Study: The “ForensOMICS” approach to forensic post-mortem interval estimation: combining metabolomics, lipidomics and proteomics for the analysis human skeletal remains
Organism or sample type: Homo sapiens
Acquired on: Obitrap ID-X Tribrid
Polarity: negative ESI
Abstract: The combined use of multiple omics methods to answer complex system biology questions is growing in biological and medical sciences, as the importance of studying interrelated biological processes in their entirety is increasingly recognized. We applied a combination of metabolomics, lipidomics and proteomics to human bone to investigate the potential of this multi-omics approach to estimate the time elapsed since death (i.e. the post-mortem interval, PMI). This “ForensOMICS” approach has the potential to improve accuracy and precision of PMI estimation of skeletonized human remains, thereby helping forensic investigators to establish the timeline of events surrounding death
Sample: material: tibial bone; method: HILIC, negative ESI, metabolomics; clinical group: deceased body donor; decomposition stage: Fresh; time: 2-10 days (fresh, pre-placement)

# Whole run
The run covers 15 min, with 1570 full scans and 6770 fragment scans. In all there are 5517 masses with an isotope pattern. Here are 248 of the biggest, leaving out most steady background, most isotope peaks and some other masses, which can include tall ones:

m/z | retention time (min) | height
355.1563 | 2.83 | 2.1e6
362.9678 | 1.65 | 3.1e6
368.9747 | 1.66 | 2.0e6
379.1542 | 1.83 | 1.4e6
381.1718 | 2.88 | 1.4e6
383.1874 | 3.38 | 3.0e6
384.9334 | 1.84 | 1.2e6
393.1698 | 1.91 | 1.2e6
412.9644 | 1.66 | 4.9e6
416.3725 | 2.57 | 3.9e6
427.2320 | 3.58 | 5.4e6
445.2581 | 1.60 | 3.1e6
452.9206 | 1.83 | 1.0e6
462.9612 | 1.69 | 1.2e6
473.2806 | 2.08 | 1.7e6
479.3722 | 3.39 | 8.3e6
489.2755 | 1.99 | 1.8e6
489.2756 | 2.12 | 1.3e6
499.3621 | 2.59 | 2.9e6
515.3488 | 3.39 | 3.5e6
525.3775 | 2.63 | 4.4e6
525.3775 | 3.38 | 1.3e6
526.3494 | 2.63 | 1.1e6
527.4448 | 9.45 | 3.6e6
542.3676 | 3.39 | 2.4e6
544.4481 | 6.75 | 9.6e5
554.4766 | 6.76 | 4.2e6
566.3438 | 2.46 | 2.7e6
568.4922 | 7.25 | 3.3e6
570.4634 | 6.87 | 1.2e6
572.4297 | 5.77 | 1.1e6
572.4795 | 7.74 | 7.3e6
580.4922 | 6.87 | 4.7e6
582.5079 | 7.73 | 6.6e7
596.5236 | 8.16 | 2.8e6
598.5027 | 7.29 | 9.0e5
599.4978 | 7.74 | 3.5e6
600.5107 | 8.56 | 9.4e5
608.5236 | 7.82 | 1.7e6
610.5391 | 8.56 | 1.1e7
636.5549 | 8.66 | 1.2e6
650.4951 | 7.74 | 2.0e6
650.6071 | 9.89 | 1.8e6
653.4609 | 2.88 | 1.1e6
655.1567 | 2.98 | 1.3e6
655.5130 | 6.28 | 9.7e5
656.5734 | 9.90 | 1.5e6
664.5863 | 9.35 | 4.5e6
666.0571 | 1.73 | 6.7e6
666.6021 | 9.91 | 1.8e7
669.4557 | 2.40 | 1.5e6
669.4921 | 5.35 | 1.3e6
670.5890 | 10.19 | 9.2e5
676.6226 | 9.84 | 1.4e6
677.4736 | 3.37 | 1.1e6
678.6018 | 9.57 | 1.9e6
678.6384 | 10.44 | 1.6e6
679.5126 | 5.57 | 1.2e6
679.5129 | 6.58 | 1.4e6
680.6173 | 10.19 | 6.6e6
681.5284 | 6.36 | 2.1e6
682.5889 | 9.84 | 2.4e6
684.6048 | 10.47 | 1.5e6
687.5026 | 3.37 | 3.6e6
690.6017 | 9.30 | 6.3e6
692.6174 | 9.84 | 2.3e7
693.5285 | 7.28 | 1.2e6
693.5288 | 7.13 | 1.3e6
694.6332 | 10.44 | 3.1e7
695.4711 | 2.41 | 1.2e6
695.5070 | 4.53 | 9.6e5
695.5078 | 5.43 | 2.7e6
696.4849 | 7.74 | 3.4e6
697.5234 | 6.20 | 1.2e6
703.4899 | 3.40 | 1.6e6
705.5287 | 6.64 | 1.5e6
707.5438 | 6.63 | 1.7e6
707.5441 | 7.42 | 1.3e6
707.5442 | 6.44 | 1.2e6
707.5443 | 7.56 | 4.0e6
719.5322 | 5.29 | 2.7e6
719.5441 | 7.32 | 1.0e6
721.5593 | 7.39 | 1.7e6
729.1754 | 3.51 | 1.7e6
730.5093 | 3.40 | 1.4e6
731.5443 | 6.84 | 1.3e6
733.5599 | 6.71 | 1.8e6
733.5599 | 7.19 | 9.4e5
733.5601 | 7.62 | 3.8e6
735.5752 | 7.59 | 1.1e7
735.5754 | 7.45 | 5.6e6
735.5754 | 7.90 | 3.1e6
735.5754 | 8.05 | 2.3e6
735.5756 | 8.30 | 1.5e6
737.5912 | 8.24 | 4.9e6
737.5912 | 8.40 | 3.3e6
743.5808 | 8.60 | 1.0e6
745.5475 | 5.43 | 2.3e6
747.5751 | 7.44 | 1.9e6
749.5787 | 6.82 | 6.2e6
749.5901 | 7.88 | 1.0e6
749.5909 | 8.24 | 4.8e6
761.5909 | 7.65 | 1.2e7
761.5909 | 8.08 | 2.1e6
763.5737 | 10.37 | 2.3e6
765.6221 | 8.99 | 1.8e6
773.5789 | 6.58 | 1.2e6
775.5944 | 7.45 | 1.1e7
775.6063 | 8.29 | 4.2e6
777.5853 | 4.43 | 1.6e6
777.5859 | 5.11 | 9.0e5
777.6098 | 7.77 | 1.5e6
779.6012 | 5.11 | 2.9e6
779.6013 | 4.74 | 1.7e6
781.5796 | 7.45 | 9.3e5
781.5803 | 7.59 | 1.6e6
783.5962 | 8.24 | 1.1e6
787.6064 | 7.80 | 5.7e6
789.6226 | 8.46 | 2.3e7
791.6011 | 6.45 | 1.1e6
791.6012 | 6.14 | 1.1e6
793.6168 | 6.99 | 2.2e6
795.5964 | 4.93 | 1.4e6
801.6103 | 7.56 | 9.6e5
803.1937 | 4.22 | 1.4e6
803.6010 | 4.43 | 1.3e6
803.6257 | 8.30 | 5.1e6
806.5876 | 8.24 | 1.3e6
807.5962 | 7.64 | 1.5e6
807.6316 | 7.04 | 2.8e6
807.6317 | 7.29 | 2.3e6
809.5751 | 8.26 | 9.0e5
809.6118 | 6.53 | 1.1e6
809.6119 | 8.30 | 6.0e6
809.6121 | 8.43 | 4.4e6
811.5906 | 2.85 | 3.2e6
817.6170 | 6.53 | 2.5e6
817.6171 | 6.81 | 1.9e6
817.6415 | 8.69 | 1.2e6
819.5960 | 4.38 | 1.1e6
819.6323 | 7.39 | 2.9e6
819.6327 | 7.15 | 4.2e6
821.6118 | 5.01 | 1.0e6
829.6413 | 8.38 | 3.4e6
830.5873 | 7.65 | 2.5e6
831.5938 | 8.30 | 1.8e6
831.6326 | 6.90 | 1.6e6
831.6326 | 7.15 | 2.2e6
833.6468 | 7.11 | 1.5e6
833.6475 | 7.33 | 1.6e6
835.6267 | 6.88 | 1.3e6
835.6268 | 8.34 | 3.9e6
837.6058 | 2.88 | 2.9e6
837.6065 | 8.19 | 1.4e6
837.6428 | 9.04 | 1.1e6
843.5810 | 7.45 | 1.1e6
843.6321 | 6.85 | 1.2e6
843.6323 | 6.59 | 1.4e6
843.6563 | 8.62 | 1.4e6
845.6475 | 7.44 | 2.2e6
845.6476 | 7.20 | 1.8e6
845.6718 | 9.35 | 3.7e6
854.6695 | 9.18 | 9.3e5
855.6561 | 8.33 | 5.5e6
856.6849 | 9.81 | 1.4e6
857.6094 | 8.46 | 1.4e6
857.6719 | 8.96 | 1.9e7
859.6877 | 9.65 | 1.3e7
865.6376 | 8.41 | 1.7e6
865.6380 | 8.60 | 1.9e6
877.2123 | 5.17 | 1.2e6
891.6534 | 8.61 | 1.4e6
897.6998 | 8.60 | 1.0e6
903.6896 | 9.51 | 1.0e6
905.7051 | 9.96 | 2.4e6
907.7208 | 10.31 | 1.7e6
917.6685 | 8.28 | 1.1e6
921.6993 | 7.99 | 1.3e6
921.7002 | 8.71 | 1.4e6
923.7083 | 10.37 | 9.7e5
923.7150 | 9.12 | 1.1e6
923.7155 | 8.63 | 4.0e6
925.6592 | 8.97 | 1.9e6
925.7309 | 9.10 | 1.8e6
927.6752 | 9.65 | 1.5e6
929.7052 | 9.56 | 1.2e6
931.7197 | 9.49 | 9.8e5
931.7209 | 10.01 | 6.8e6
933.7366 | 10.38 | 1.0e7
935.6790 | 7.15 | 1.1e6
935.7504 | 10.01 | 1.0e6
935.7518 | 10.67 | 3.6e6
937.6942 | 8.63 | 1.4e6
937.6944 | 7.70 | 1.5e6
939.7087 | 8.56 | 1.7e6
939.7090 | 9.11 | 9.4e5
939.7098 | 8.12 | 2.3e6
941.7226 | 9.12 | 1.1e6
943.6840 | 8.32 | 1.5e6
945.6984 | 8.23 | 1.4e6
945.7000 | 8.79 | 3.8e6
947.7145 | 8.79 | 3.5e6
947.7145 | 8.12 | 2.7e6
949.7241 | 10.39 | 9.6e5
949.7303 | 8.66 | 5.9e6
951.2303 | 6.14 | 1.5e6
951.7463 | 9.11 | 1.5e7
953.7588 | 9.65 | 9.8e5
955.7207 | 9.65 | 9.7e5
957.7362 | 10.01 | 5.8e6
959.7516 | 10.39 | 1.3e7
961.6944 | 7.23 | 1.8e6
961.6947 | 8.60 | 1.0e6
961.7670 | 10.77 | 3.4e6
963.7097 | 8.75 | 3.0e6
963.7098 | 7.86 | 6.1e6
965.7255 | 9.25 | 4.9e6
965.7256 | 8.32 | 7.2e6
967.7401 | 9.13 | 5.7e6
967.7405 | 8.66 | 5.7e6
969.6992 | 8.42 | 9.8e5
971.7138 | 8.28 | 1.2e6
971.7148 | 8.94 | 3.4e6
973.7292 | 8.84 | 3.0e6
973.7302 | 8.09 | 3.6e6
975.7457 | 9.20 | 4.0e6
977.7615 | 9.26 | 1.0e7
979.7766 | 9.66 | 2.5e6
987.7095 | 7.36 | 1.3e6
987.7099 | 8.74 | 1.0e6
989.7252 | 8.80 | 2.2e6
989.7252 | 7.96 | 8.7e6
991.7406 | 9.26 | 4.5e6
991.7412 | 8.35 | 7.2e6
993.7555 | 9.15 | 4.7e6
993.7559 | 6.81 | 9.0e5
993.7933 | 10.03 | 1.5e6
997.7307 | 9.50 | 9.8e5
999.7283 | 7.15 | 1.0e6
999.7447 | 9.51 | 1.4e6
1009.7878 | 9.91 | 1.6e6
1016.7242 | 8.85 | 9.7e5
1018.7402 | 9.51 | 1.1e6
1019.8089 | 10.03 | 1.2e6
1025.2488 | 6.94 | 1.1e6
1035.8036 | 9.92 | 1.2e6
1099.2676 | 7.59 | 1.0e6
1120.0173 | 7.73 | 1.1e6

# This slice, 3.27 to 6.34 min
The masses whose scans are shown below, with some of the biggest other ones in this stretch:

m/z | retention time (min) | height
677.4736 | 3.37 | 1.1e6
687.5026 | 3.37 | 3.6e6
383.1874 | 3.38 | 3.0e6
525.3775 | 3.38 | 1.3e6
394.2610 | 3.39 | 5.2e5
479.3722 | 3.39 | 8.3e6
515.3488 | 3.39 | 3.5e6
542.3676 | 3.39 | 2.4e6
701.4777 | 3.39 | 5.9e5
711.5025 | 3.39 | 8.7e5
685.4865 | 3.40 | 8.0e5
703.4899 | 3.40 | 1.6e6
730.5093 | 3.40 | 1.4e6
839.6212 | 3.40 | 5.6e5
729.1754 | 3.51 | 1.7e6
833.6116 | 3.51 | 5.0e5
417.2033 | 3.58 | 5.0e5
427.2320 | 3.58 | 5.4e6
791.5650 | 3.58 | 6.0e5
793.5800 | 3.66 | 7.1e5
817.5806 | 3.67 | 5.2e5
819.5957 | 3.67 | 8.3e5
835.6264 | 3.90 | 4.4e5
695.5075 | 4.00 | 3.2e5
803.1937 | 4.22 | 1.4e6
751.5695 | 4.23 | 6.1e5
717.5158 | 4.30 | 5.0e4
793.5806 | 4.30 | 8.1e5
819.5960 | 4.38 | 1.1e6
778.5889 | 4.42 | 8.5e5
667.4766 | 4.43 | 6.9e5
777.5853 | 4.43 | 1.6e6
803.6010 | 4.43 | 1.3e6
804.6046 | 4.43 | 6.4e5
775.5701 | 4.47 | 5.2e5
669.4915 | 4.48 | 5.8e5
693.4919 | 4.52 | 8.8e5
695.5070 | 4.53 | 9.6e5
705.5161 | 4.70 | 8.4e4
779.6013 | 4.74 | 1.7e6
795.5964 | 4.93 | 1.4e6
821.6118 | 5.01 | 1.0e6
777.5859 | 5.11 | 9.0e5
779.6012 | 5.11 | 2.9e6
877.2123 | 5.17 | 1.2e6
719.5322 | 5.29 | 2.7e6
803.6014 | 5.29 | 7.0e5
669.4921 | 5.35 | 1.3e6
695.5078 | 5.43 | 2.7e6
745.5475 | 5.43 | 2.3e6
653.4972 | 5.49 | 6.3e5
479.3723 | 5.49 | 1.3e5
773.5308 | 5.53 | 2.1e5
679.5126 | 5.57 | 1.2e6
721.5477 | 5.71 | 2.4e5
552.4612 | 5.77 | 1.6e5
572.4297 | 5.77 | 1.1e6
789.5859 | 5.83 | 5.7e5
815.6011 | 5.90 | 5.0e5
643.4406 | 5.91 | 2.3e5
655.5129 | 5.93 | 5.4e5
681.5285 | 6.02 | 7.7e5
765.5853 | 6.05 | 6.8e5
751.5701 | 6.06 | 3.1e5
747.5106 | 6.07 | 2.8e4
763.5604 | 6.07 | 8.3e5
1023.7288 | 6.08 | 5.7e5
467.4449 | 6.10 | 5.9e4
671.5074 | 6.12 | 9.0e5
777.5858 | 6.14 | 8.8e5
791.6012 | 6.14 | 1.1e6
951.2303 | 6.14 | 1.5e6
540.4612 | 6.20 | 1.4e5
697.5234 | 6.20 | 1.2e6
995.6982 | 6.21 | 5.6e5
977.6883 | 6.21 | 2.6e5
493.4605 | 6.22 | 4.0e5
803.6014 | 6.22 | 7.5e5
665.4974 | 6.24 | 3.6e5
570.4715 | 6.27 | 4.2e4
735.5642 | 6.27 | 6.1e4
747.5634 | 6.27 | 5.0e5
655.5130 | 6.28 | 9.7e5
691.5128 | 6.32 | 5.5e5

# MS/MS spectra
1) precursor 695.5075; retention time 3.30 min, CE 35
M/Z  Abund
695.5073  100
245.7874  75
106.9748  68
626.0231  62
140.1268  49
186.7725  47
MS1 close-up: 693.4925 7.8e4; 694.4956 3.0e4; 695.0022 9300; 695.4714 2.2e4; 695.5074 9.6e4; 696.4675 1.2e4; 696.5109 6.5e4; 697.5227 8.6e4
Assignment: Likely inorganic or metal-containing ion.

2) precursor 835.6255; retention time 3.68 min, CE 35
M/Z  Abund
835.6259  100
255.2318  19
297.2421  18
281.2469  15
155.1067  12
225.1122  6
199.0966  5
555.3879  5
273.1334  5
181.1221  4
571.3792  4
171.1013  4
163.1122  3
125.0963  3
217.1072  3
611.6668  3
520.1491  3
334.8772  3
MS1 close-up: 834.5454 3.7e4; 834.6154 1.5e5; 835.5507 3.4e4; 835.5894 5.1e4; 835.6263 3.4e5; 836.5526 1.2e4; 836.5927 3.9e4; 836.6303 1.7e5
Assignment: Assigned ions: 297.2421 C18H33O3-, 281.2469 C18H33O2-, 255.2318 C16H31O2-, 225.1122 C12H17O4-, 199.0966 C10H15O4-, 155.1067 C9H15O2-. Composition C49H87O10-; not identified further.

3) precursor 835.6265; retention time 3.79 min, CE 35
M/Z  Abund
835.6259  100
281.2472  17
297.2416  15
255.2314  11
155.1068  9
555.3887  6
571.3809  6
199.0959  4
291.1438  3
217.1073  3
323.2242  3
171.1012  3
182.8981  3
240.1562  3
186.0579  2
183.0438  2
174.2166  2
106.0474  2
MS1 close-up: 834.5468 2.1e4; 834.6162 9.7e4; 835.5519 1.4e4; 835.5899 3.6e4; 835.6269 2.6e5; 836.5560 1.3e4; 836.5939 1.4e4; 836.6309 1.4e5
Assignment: Assigned ions: 297.2416 C18H33O3-, 281.2472 C18H33O2-, 255.2314 C16H31O2-. Composition C49H87O10-; not identified further.

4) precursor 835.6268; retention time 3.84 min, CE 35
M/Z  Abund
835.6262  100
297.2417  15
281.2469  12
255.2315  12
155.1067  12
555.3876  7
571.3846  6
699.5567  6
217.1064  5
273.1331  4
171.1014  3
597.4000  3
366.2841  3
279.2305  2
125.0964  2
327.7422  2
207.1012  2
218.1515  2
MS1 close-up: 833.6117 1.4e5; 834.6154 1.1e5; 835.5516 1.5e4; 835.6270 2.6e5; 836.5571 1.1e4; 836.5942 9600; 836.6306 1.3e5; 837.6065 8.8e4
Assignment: Fragments: 571.3846 C31H55O9-, 555.3876 C31H55O8-, 297.2417 C18H33O3-, 281.2469 C18H33O2-, 255.2315 C16H31O2-, 155.1067 C9H15O2-. Composition C49H87O10-; not identified further.

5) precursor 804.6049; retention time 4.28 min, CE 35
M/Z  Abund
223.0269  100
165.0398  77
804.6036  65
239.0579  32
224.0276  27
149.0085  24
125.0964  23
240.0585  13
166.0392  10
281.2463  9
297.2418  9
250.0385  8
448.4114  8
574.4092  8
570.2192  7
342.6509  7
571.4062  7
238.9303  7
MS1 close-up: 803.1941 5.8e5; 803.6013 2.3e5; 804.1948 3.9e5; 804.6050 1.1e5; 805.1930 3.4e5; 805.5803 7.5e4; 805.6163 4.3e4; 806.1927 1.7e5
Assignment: Composition C48H83O9-; not identified further. The selected precursor is its M+1 isotope peak. The spectrum may be mixed.

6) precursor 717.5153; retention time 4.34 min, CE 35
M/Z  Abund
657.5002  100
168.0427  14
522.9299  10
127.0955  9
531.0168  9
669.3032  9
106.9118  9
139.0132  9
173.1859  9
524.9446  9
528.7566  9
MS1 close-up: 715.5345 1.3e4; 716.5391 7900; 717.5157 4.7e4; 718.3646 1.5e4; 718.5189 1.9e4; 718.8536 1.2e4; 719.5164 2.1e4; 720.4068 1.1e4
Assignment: Fragments are those of a sphingomyelin. Mass fits SM 32:2;O2, C37H73N2O6P, as [M+HCOO]-. Only the total of carbons and double bonds is known.

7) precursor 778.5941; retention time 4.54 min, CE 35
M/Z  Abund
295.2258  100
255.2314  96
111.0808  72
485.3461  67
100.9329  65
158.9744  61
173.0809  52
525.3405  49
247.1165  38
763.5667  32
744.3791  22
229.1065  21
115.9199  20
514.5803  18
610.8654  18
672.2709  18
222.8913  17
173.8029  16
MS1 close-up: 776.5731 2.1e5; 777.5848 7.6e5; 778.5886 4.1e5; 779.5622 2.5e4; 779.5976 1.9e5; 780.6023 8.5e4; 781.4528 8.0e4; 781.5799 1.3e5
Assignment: Best ion formula, uncertain: C46H81O9-.

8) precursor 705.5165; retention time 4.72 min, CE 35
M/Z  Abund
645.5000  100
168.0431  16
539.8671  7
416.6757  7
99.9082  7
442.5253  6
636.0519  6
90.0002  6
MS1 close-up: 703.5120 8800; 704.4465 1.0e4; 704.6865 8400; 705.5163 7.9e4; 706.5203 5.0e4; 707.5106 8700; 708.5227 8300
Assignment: [M+HCOO]- of SM 31:1;O2, C36H73N2O6P (rule-based lipid annotation).

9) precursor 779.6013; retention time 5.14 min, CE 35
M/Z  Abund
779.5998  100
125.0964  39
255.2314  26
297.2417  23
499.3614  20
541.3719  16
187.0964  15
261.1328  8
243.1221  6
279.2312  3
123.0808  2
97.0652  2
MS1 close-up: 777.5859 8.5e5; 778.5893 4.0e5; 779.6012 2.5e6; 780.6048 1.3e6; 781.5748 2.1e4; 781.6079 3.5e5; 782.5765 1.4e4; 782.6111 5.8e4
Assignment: Peaks explained: 541.3719 C30H53O8-, 499.3614 C28H51O7-, 297.2417 C18H33O3-, 255.2314 C16H31O2-, 187.0964 C9H15O4-, 125.0964 C8H13O-. Ion C46H83O9-, likely [M-H]- of C46H84O9; structure open.

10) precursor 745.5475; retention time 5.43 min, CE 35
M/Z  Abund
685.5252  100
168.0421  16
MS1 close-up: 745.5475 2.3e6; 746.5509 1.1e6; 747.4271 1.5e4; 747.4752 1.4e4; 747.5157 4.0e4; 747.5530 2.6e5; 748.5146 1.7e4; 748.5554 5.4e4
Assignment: Fragments: 685.5252 C38H74N2O6P-, 168.0421 C4H11NO4P-. Lipid SM 34:2;O2 (C39H77N2O6P, [M+HCOO]-); chains and positions are not fixed.

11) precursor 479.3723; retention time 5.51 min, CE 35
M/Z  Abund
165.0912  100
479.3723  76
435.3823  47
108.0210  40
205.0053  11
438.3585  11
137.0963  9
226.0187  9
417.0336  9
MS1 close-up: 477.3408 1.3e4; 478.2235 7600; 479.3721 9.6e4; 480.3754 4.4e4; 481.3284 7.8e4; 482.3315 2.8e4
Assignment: Fragments: 435.3823 C28H51O3-, 165.0912 C10H13O2-, 137.0963 C9H13O-. Ion C29H51O5-, likely [M-H]- of C29H52O5; structure open.

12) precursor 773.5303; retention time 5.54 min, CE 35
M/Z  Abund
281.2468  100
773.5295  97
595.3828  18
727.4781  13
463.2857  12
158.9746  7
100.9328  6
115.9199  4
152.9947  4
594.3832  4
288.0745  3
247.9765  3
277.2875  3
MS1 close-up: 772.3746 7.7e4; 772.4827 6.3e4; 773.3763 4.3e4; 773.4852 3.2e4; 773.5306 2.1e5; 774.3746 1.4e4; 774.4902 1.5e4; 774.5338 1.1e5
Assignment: The fragments point to phosphatidylglycerol (or its isomer BMP): PG 18:1_18:1, C42H79O10P, [M-H]-.

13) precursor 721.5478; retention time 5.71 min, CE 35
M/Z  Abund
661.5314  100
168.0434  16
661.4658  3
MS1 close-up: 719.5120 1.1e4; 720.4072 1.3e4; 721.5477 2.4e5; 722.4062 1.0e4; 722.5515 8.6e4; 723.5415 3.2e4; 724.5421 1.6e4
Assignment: Level 3: SM 32:0;O2 | C37H77N2O6P | [M+HCOO]-. Only the total of carbons and double bonds is known.

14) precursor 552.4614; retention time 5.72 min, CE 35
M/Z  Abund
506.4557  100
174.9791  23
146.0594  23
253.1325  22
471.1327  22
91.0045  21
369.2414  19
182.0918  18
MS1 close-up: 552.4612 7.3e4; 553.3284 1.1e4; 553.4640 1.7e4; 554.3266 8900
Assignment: Losses from the precursor: CH2O2 to 506.4557. Assigned ions: 506.4557 C32H60NO3-, 146.0594 C9H8NO-, 91.0045 C2H3O4-. Best ion formula, uncertain: C33H62NO5-.

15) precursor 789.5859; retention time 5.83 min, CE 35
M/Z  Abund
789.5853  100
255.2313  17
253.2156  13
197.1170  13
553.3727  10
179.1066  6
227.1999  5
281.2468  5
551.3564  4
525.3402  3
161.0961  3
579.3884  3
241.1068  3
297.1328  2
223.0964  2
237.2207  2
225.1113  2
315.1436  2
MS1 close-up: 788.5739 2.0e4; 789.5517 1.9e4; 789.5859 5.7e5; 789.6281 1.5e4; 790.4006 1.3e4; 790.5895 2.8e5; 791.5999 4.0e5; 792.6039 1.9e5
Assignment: Assigned ions: 255.2313 C16H31O2-, 253.2156 C16H29O2-. Best ion formula, uncertain: C47H81O9-.

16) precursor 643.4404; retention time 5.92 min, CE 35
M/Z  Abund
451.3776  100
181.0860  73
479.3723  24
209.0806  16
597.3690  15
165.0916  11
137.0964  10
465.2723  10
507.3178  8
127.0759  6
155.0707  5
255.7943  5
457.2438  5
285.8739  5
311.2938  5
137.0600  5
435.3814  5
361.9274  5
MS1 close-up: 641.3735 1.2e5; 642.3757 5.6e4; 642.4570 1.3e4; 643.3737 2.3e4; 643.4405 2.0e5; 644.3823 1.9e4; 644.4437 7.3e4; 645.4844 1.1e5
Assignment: Fragment formulas: 479.3723 C29H51O5-, 451.3776 C28H51O4-, 209.0806 C11H13O4-, 181.0860 C10H13O3-, 165.0916 C10H13O2-, 137.0964 C9H13O-. Best ion formula, uncertain: C35H63O10-.

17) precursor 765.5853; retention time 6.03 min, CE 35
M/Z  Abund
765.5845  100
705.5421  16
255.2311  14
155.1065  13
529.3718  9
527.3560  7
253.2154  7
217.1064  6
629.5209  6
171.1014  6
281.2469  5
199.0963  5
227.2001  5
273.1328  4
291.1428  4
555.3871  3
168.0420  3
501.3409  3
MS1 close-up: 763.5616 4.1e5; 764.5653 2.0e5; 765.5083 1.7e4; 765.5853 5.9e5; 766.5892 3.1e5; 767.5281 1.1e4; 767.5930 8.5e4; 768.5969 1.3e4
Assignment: Assigned product ions: 529.3718 C29H53O8-, 527.3560 C29H51O8-, 255.2311 C16H31O2-, 155.1065 C9H15O2-. Best ion formula, uncertain: C45H81O9-.

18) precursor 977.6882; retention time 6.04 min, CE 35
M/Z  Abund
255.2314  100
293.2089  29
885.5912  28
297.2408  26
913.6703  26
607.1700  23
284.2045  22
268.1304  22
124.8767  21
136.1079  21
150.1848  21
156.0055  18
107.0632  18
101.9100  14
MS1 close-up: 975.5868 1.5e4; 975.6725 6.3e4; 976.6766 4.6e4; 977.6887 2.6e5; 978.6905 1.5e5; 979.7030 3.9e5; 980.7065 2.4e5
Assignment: Losses from the precursor: CH2O2 + H2O to 913.6703. Best ion formula, uncertain: C56H98O11P-. This ion alone may not settle the call.

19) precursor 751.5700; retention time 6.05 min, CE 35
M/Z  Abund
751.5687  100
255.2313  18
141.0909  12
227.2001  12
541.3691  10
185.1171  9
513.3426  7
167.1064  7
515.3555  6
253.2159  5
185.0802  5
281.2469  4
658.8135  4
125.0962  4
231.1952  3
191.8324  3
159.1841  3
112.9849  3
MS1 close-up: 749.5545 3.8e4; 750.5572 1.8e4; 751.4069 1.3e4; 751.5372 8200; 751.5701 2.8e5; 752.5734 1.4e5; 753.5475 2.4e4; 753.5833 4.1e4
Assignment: Assigned ions: 255.2313 C16H31O2-, 141.0909 C8H13O2-. Best ion formula, uncertain: C44H79O9-.

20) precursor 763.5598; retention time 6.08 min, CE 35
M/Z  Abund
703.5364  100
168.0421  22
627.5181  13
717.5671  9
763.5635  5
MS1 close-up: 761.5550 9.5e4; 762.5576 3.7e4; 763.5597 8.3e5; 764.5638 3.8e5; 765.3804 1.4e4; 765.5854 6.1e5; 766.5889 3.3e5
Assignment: Losses from the precursor: C2H4O2 to 703.5364. Likely the lipid SM 34:1;O3 (C39H79N2O7P, [M+HCOO]-). This scan alone may not settle the call.

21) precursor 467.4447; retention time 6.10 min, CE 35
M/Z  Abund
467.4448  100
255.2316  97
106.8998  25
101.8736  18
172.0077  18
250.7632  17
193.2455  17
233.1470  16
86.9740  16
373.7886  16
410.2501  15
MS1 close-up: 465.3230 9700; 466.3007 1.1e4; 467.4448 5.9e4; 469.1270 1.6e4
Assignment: Best ion formula, uncertain: C30H59O3-. This scan alone may not settle the call.

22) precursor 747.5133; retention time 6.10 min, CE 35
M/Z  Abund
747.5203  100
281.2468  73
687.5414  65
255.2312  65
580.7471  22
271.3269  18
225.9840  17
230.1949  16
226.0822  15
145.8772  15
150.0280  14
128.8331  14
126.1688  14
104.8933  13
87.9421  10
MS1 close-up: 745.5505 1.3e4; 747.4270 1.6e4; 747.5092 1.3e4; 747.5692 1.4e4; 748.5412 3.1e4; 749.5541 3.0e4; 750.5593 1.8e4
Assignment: Composition C40H76O10P-; not identified further. This scan alone may not settle the call. The spectrum may be mixed.

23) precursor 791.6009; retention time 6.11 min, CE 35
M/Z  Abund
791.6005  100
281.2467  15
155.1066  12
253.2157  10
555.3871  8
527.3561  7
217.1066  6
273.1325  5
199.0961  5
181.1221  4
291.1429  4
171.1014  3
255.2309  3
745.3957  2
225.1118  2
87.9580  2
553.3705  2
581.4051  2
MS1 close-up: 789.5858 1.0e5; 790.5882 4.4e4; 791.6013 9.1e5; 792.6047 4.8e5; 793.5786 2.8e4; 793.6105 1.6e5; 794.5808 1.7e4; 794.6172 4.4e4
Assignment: Assigned ions: 281.2467 C18H33O2-, 253.2157 C16H29O2-, 155.1066 C9H15O2-. Best ion formula, uncertain: C47H83O9-.

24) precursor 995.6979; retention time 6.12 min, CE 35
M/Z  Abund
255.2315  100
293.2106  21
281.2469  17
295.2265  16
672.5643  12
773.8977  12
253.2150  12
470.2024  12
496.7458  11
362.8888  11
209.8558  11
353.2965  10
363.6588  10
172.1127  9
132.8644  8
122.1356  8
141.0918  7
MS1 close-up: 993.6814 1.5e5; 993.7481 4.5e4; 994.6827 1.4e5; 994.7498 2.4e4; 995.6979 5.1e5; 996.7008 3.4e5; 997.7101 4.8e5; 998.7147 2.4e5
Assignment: Tentatively the lipid PI O-47:5 (C56H101O12P, [M-H]-). This scan alone may not settle the call.

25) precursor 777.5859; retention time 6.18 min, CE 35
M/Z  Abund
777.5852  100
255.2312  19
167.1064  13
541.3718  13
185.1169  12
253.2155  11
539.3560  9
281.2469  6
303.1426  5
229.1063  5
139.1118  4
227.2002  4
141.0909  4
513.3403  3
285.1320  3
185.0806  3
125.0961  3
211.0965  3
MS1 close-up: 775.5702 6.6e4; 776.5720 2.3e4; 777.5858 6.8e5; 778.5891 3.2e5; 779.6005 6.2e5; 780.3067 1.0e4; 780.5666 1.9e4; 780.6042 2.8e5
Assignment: Assigned product ions: 255.2312 C16H31O2-, 167.1064 C10H15O2-. Best ion formula, uncertain: C46H81O9-.

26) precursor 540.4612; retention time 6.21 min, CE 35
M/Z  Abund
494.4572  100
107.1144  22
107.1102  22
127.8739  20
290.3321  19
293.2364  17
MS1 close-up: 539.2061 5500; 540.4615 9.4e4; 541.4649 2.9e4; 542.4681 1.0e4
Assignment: Losses from the precursor: CH2O2 to 494.4572. Best ion formula, uncertain: C32H62NO5-.

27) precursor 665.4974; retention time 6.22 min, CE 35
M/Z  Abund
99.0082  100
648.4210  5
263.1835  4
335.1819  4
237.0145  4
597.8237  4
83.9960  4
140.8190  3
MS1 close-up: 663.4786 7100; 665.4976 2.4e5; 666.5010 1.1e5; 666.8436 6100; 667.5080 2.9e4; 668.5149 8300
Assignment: Best ion formula, uncertain: C39H69O8-. This ion alone may not settle the call.

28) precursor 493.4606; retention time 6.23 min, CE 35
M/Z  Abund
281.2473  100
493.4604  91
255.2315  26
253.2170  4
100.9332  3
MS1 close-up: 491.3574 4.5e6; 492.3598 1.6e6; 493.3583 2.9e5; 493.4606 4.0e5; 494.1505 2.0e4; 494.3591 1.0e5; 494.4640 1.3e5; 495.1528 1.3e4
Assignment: Fragments: 281.2473 C18H33O2-, 255.2315 C16H31O2-, 253.2170 C16H29O2-. Ion C32H61O3-, likely [M-H]- of C32H62O3; structure open.
Ranked candidates for C32H62O3 [M-H]-:
- 14-hydroxytetradecyl (Z)-octadec-9-enoate, CCCCCCCCC=CCCCCCCCC(=O)OCCCCCCCCCCCCCCO: 26%
- 16-hydroxyhexadecyl (Z)-hexadec-9-enoate, CCCCCCC=CCCCCCCCC(=O)OCCCCCCCCCCCCCCCCO: 3%
- other: 71%

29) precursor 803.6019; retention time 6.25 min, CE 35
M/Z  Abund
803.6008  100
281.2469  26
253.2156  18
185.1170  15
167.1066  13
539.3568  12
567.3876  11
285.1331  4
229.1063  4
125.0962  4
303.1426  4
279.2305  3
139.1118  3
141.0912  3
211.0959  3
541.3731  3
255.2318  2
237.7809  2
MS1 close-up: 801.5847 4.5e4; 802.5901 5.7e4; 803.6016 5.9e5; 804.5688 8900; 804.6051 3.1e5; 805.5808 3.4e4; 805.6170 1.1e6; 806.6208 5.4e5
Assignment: Fragment formulas: 281.2469 C18H33O2-, 253.2156 C16H29O2-, 185.1170 C10H17O3-, 167.1066 C10H15O2-. Best ion formula, uncertain: C48H83O9-.

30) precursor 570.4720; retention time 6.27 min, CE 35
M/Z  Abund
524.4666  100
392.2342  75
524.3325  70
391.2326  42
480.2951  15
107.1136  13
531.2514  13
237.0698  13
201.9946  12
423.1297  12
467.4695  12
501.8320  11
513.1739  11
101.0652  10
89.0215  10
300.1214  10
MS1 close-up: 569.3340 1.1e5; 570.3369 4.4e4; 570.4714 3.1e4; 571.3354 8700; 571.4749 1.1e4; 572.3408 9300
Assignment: Losses from the precursor: CH2O2 to 524.4666. Best ion formula, uncertain: C33H64NO6-. This scan alone may not settle the call. Much of the strong signal is not assigned to this ion. The spectrum may be mixed.

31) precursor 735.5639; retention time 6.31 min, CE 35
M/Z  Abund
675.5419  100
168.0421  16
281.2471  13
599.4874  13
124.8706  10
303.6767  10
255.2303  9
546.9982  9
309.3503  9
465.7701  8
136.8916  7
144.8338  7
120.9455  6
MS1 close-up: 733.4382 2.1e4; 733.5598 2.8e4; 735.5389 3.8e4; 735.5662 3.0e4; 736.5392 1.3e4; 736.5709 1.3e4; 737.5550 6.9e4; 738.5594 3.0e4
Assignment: Losses from the precursor: C2H4O2 to 675.5419. Fragment formulas: 675.5419 C37H76N2O6P-, 309.3503 C22H45-, 281.2471 C18H33O2-, 255.2303 C16H31O2-, 168.0421 C4H11NO4P-. Likely the lipid SM 33:0;O2 (C38H79N2O6P, [M+HCOO]-). The spectrum may be mixed.

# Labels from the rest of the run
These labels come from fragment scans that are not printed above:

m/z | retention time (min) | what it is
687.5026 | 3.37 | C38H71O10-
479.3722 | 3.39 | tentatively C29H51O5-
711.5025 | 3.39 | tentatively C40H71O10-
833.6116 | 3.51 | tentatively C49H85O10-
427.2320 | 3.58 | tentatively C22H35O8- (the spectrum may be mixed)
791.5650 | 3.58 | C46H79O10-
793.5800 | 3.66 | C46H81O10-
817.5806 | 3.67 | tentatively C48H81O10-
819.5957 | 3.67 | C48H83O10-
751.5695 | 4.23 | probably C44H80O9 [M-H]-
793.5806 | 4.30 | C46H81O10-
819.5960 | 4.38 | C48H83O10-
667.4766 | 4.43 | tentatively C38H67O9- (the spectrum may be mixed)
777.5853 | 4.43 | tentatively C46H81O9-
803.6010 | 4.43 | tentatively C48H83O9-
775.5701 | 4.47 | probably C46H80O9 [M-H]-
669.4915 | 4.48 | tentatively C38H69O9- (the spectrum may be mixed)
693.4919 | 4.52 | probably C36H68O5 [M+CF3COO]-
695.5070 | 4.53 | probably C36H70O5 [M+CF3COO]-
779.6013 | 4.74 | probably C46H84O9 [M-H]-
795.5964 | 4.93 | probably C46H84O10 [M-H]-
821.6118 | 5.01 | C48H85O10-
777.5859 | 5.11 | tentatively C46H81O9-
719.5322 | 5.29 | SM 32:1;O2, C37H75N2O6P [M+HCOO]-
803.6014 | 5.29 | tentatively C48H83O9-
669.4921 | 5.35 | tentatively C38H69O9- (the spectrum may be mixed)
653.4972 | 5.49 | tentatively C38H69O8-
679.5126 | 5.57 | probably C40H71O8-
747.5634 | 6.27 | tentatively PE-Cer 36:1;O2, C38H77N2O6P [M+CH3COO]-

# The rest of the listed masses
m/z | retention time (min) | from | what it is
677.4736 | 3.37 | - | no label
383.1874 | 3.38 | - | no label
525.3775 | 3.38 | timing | probably [M+HCOO]- of the molecule that gives 479.3722 (tentatively C29H52O5)
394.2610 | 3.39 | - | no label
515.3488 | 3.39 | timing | probably [M+Cl]- of the molecule that gives 479.3722 (tentatively C29H52O5)
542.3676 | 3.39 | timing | probably [M+NO3]- of the molecule that gives 479.3722 (tentatively C29H52O5)
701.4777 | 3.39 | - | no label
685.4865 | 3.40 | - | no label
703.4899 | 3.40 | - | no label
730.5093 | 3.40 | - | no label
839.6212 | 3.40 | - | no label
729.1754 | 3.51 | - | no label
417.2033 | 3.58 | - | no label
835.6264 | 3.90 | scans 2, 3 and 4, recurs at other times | C49H87O10- (perhaps background, or a peak's tail)
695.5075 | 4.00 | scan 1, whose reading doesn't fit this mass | no label
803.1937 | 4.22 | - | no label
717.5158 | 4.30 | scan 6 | SM 32:2;O2, C37H73N2O6P [M+HCOO]-
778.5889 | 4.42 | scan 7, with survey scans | probably an isotope peak of 777.5853
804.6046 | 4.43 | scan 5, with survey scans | probably an isotope peak of 803.6010
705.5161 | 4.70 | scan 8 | SM 31:1;O2, C36H73N2O6P [M+HCOO]-
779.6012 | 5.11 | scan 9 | probably C46H84O9 [M-H]-
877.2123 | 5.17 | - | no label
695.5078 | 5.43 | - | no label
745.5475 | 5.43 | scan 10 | SM 34:2;O2, C39H77N2O6P [M+HCOO]-
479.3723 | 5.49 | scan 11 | probably C29H52O5 [M-H]-
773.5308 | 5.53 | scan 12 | PG 18:1_18:1 or its isomer BMP, C42H79O10P [M-H]-
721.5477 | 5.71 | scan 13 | SM 32:0;O2, C37H77N2O6P [M+HCOO]-
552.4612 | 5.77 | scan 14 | tentatively C33H62NO5-
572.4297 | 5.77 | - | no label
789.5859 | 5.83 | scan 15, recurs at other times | tentatively C47H81O9- (perhaps background, or a peak's tail)
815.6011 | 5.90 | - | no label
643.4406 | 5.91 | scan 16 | tentatively C35H63O10-
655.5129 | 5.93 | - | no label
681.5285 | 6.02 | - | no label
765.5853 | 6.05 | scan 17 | tentatively C45H81O9-
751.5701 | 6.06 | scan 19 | tentatively C44H79O9-
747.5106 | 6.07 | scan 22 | probably C40H76O10P- (the spectrum may be mixed)
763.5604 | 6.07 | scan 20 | likely SM 34:1;O3, C39H79N2O7P [M+HCOO]-
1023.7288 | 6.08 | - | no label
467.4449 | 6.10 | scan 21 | tentatively C30H59O3-
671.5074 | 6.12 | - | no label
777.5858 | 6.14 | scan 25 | tentatively C46H81O9-
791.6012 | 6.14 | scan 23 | tentatively C47H83O9-
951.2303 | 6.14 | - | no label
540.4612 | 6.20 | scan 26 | tentatively C32H62NO5-
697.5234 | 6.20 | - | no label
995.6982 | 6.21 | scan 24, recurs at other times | tentatively PI O-47:5, C56H101O12P [M-H]- (perhaps background, or a peak's tail)
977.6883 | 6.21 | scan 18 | tentatively C56H98O11P-
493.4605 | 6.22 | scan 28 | probably C32H62O3 [M-H]-
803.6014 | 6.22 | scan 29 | tentatively C48H83O9-
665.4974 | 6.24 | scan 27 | tentatively C39H69O8-
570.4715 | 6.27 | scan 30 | tentatively C33H64NO6- (the spectrum may be mixed)
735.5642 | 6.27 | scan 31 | likely SM 33:0;O2, C38H79N2O6P [M+HCOO]- (the spectrum may be mixed)
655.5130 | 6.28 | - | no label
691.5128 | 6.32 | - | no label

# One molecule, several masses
- At 3.39 min, 4 masses probably come from one molecule, C29H52O5: 479.3722 [M-H]-, 525.3775 [M+HCOO]-, 515.3488 [M+Cl]- and 542.3676 [M+NO3]-.